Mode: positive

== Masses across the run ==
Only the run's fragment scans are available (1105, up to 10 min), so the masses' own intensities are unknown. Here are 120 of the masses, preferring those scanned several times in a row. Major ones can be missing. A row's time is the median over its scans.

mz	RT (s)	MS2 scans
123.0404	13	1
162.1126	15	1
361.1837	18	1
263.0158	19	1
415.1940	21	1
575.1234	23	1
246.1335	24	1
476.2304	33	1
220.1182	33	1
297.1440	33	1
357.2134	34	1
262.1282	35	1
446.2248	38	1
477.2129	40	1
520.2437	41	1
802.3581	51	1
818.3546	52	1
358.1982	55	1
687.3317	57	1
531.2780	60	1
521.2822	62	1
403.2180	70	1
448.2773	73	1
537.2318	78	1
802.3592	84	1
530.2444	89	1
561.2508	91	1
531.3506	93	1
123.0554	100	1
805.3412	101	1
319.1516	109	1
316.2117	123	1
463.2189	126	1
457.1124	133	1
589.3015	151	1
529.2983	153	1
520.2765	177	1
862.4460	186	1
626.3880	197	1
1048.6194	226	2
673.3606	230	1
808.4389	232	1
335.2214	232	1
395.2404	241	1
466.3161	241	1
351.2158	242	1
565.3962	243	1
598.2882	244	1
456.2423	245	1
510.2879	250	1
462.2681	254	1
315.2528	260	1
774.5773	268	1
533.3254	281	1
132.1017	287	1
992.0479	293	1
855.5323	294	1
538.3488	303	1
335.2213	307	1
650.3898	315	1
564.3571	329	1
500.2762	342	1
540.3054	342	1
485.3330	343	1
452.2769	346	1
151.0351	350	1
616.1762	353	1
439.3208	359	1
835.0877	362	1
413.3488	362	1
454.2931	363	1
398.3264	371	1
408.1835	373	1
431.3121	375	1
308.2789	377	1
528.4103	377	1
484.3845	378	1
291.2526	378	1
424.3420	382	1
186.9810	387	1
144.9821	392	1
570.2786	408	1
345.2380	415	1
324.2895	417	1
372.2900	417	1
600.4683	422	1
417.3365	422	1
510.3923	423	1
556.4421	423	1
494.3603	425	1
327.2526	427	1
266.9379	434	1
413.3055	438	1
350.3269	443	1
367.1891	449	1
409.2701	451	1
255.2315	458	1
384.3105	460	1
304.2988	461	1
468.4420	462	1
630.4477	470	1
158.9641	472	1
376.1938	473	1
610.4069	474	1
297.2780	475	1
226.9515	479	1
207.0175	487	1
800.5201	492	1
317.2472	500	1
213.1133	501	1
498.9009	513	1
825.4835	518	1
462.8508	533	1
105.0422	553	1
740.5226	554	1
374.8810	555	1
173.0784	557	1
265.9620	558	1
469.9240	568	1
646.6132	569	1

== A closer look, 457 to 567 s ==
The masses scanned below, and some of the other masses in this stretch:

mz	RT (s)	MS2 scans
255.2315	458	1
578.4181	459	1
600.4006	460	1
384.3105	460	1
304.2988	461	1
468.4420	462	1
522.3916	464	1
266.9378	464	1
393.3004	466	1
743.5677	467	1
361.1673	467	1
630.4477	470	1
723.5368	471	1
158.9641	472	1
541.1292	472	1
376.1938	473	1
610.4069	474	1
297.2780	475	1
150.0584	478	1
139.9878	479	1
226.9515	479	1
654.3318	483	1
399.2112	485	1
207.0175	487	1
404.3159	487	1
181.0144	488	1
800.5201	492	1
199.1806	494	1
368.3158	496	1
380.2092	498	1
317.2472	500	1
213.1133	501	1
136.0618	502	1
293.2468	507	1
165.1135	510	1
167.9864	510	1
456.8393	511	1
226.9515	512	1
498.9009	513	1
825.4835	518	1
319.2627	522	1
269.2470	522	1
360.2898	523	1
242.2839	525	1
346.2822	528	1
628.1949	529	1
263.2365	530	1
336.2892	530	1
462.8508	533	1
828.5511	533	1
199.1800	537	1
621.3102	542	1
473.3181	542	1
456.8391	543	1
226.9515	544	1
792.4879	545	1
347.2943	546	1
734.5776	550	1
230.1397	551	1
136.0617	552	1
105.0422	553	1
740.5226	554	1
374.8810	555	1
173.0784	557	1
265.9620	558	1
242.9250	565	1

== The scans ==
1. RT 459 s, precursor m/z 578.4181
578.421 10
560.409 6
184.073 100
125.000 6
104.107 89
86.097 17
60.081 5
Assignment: [M+H]+ of LPC 22:1, C30H60NO7P (rule-based lipid annotation).
Peak assignments: 60.081 = C3H10N+; 86.097 = C5H12N+; 104.107 = C5H14NO+; 125.000 = C2H6O4P+; 184.073 = C5H15NO4P+; 560.409 = C30H59NO6P+ (loss of H2O); 578.421 = C30H61NO7P+ precursor

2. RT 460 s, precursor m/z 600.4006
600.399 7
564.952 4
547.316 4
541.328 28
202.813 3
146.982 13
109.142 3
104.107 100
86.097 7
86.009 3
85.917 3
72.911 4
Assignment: Appears at about the same time as scan 1, and together they fit one molecule, C30H60NO7P, as [M+H]+ there and [M+Na]+ here. The ion is then C30H60NNaO7P+.
Peak assignments: 86.097 = C5H12N+; 104.107 = C5H14NO+; 146.982 = C2H5NaO4P+; 541.328 = C27H51NaO7P+ (loss of C3H9N); 600.399 = C30H60NNaO7P+ precursor

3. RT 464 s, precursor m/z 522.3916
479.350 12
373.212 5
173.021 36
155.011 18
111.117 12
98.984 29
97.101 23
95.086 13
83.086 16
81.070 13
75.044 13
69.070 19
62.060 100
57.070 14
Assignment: A weak lead: LPE O-22:1, C27H56NO6P, [M+H]+. (p = 0.55).
Peak assignments: 57.070 = C4H9+; 62.060 = C2H8NO+; 69.070 = C5H9+; 75.044 = C3H7O2+; 81.070 = C6H9+; 83.086 = C6H11+; 95.086 = C7H11+; 97.101 = C7H13+; 98.984 = H4O4P+; 111.117 = C8H15+; 155.011 = C3H8O5P+; 173.021 = C3H10O6P+; 479.350 = C25H52O6P+ (loss of C2H5N)

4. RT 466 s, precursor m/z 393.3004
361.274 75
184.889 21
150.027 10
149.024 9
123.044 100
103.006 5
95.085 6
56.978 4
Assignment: Likely formula C24H40O4 ([M+H]+, ion C24H41O4+). (p = 0.90).
Peak assignments: 95.085 = C7H11+; 123.044 = C7H7O2+; 149.024 = C8H5O3+; 361.274 = C23H37O3+ (loss of CH4O)
Structure candidates for C24H40O4 [M+H]+, most likely first: COC(=O)CCCCCCCCCCCCCCCCc1cc(O)cc(O)c1 (in silico): 0.13; not listed: 0.87

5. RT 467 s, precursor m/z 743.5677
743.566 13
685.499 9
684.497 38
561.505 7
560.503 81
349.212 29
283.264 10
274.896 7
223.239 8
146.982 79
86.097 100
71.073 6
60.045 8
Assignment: Probably SM 34:0;O3, C39H81N2O7P, as [M+Na]+. (p = 0.90).
Peak assignments: 60.045 = C2H6NO+; 86.097 = C5H12N+; 146.982 = C2H5NaO4P+; 283.264 = C18H35O2+; 684.497 = C36H72NNaO7P+ (loss of C3H9N); 743.566 = C39H81N2NaO7P+ precursor

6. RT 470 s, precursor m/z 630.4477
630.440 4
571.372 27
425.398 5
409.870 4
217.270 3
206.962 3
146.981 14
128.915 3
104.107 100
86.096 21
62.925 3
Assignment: A weak lead: LPC 24:0, C32H66NO7P, [M+Na]+. (p = 0.55).
Peak assignments: 86.096 = C5H12N+; 104.107 = C5H14NO+; 146.981 = C2H5NaO4P+; 425.398 = C27H53O3+; 571.372 = C29H57NaO7P+ (loss of C3H9N); 630.440 = C32H66NNaO7P+ precursor

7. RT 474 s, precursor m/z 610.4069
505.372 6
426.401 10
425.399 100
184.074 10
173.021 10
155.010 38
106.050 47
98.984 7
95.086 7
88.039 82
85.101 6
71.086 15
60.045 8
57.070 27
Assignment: A weak lead: LPS 24:0, C30H60NO9P, [M+H]+. (p = 0.66).
Peak assignments: 57.070 = C4H9+; 60.045 = C2H6NO+; 71.086 = C5H11+; 85.101 = C6H13+; 88.039 = C3H6NO2+; 95.086 = C7H11+; 98.984 = H4O4P+; 106.050 = C3H8NO3+; 155.010 = C3H8O5P+; 173.021 = C3H10O6P+; 184.074 = C5H15NO4P+; 425.399 = C27H53O3+ (loss of C3H8NO6P)

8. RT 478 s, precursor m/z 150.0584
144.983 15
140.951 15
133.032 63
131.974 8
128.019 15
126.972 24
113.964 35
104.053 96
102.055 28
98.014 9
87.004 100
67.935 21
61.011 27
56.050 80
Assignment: C5H11NO2S, seen as [M+H]+; assigned to Methionine, CSCCC(N)C(=O)O. (p = 0.95). Likely class: Carboxylic acids and derivatives.
Peak assignments: 56.050 = C3H6N+ (loss of C2H6O2S); 61.011 = C2H5S+ (loss of C3H7NO2); 102.055 = C4H8NO2+ (loss of CH4S); 104.053 = C4H10NS+ (loss of CH2O2); 133.032 = C5H9O2S+ (loss of NH3)
Structure candidates for C5H11NO2S [M+H]+, most likely first: Methionine, CSCCC(N)C(=O)O: 0.95; not listed: 0.05

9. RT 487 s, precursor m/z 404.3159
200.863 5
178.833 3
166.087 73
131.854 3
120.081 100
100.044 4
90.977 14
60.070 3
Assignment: Likely formula C25H41NO3 ([M+H]+, ion C25H42NO3+). (p = 0.70). Likely class: Carboxylic acids and derivatives.
Peak assignments: 120.081 = C8H10N+; 166.087 = C9H12NO2+

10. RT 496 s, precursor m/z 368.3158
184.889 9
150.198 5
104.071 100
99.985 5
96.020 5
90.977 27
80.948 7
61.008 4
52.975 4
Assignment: Best ion formula, uncertain: C22H42NO3+. (p = 0.75).
Peak assignments: 104.071 = C4H10NO2+

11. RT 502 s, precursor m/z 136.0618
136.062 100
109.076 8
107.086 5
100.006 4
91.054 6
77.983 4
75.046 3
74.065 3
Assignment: Best ion formula, uncertain: C5H6N5+.

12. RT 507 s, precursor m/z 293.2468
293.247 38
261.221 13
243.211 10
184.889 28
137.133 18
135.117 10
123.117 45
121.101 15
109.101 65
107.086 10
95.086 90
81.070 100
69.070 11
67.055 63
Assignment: A weak lead: FA 18:3 methyl ester, C19H32O2, [M+H]+. (p = 0.84).
Peak assignments: 67.055 = C5H7+; 69.070 = C5H9+; 81.070 = C6H9+; 95.086 = C7H11+ (loss of C12H22O2); 107.086 = C8H11+ (loss of C11H22O2); 109.101 = C8H13+ (loss of C11H20O2); 121.101 = C9H13+ (loss of C10H20O2); 123.117 = C9H15+ (loss of C10H18O2); 135.117 = C10H15+ (loss of C9H18O2); 137.133 = C10H17+ (loss of C9H16O2); 243.211 = C18H27+; 261.221 = C18H29O+ (loss of CH4O); 293.247 = C19H33O2+ precursor

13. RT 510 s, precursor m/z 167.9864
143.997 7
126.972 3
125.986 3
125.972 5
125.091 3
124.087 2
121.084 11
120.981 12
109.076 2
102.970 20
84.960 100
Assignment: Likely inorganic or metal-containing ion. (p = 0.80)

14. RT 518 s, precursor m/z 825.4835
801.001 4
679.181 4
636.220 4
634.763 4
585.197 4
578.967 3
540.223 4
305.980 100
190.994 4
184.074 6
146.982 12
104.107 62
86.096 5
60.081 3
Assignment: Best ion formula, uncertain: C46H75KO8P+. This ion alone may not settle the call.

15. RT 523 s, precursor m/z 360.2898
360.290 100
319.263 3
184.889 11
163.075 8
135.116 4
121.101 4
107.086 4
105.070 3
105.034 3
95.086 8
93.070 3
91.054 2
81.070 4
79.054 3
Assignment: Ion formula C23H38NO2+; adduct and structure open. This ion alone may not settle the call. (p = 0.94).
Peak assignments: 79.054 = C6H7+; 81.070 = C6H9+; 91.054 = C7H7+; 93.070 = C7H9+; 95.086 = C7H11+; 105.034 = C7H5O+; 105.070 = C8H9+; 107.086 = C8H11+; 121.101 = C9H13+; 135.116 = C10H15+; 163.075 = C10H11O2+ (loss of C13H27N); 319.263 = C21H35O2+ (loss of C2H3N); 360.290 = C23H38NO2+ precursor

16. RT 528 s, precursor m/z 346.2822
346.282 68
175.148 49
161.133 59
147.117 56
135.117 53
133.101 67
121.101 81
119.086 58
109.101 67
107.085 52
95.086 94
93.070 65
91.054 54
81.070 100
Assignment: Best ion formula, uncertain: C23H37O2+. The selected precursor is its M+1 isotope peak. (p = 0.53)

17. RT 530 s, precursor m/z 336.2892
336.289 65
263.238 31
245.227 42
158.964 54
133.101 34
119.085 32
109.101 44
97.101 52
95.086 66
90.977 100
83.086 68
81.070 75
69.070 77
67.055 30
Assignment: Ion formula C21H38NO2+; adduct and structure open. (p = 0.96).
Peak assignments: 67.055 = C5H7+; 69.070 = C5H9+; 81.070 = C6H9+; 83.086 = C6H11+; 95.086 = C7H11+; 97.101 = C7H13+; 109.101 = C8H13+; 119.085 = C9H11+; 133.101 = C10H13+; 245.227 = C18H29+ (loss of C3H9NO2); 263.238 = C18H31O+ (loss of C3H7NO); 336.289 = C21H38NO2+ precursor

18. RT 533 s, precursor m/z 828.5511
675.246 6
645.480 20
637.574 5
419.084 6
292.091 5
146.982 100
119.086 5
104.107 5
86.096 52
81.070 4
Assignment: Likely formula C46H80NO8P ([M+Na]+, ion C46H80NNaO8P+). (p = 0.83). Likely class: Glycerophospholipids.
Peak assignments: 81.070 = C6H9+; 86.096 = C5H12N+; 104.107 = C5H14NO+; 119.086 = C9H11+; 146.982 = C2H5NaO4P+; 292.091 = C9H20NNaO6P+

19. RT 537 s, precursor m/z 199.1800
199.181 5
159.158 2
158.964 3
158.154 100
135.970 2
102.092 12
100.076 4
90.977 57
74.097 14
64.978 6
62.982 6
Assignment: Best ion formula, uncertain: C11H23N2O+. (p = 0.89).
Peak assignments: 74.097 = C4H12N+ (loss of C7H11NO); 100.076 = C5H10NO+ (loss of C6H13N); 102.092 = C5H12NO+ (loss of C6H11N); 158.154 = C9H20NO+ (loss of C2H3N); 199.181 = C11H23N2O+ precursor

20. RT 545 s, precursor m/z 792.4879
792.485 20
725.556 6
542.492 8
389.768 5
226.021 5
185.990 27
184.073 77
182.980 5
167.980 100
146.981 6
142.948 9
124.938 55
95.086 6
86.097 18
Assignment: Fragments with one fitting formula: 95.086 C7H11+, 86.097 C5H12N+. No confident formula. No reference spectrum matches.

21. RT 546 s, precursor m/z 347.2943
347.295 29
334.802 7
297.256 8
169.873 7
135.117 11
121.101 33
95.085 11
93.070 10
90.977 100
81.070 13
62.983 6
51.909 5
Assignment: Best ion formula, uncertain: C23H39O2+.

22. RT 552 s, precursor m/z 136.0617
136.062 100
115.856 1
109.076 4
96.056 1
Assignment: Ion formula C5H6N5+; adduct and structure open.

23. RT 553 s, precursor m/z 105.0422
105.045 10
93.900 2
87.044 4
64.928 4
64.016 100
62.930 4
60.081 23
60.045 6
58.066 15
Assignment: Fragments with one fitting formula: 60.045 C2H6NO+. No confident formula. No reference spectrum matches.

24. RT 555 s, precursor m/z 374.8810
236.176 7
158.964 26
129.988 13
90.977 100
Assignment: Likely inorganic or metal-containing ion. (p = 0.65)

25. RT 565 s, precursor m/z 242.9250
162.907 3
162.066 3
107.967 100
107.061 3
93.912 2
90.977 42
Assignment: Likely inorganic or metal-containing ion. A better scan would help confirm this. (p = 0.78)

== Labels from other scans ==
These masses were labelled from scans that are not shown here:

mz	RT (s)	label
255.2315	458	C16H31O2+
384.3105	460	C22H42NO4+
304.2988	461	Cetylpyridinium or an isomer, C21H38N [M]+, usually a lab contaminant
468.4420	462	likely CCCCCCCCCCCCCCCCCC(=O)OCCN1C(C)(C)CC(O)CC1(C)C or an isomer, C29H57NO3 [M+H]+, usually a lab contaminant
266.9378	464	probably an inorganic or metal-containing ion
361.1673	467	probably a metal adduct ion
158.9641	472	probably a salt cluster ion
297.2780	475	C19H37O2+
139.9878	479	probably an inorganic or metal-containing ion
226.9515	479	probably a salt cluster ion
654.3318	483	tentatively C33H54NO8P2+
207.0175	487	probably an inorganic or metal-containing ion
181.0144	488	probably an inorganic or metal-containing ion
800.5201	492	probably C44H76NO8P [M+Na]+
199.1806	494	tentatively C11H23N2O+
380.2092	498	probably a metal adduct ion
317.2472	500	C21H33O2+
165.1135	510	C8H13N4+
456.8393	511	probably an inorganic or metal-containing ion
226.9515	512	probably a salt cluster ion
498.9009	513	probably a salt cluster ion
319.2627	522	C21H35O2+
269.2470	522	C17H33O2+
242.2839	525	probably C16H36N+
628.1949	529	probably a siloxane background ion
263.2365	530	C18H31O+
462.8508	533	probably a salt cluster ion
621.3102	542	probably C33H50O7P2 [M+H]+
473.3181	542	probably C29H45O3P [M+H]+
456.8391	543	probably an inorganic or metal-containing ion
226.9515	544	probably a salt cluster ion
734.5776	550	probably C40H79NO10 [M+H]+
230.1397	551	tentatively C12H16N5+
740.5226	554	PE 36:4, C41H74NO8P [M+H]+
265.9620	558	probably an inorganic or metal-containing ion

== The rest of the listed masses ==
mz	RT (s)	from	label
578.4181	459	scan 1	LPC 22:1, C30H60NO7P [M+H]+
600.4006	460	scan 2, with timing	probably [M+Na]+ of the molecule that gives 578.4181 (LPC 22:1)
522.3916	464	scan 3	tentatively LPE O-22:1, C27H56NO6P [M+H]+
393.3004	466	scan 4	probably C24H40O4 [M+H]+
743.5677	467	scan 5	likely SM 34:0;O3, C39H81N2O7P [M+Na]+
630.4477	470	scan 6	tentatively LPC 24:0, C32H66NO7P [M+Na]+
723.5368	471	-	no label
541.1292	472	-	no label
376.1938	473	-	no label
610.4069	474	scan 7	tentatively LPS 24:0, C30H60NO9P [M+H]+
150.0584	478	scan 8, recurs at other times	Methionine, C5H11NO2S [M+H]+ (perhaps background, or a peak's tail)
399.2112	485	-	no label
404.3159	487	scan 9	probably C25H41NO3 [M+H]+
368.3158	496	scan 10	tentatively C22H42NO3+
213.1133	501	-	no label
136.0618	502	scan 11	tentatively C5H6N5+
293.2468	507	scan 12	tentatively FA 18:3 methyl ester, C19H32O2 [M+H]+
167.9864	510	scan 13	probably an inorganic or metal-containing ion
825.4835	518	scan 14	tentatively C46H75KO8P+
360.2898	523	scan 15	probably C23H38NO2+
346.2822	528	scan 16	perhaps an isotope peak of C23H37O2+
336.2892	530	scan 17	C21H38NO2+
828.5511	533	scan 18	probably C46H80NO8P [M+Na]+
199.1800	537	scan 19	tentatively C11H23N2O+
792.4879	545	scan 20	no label
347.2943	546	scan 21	tentatively C23H39O2+
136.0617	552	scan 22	probably C5H6N5+
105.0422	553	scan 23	no label
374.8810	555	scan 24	probably an inorganic or metal-containing ion
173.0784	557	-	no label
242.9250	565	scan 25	probably an inorganic or metal-containing ion

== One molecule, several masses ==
- At 459 s, 2 masses probably come from one molecule, LPC 22:1 (C30H60NO7P): 578.4181 [M+H]+ and 600.4006 [M+Na]+.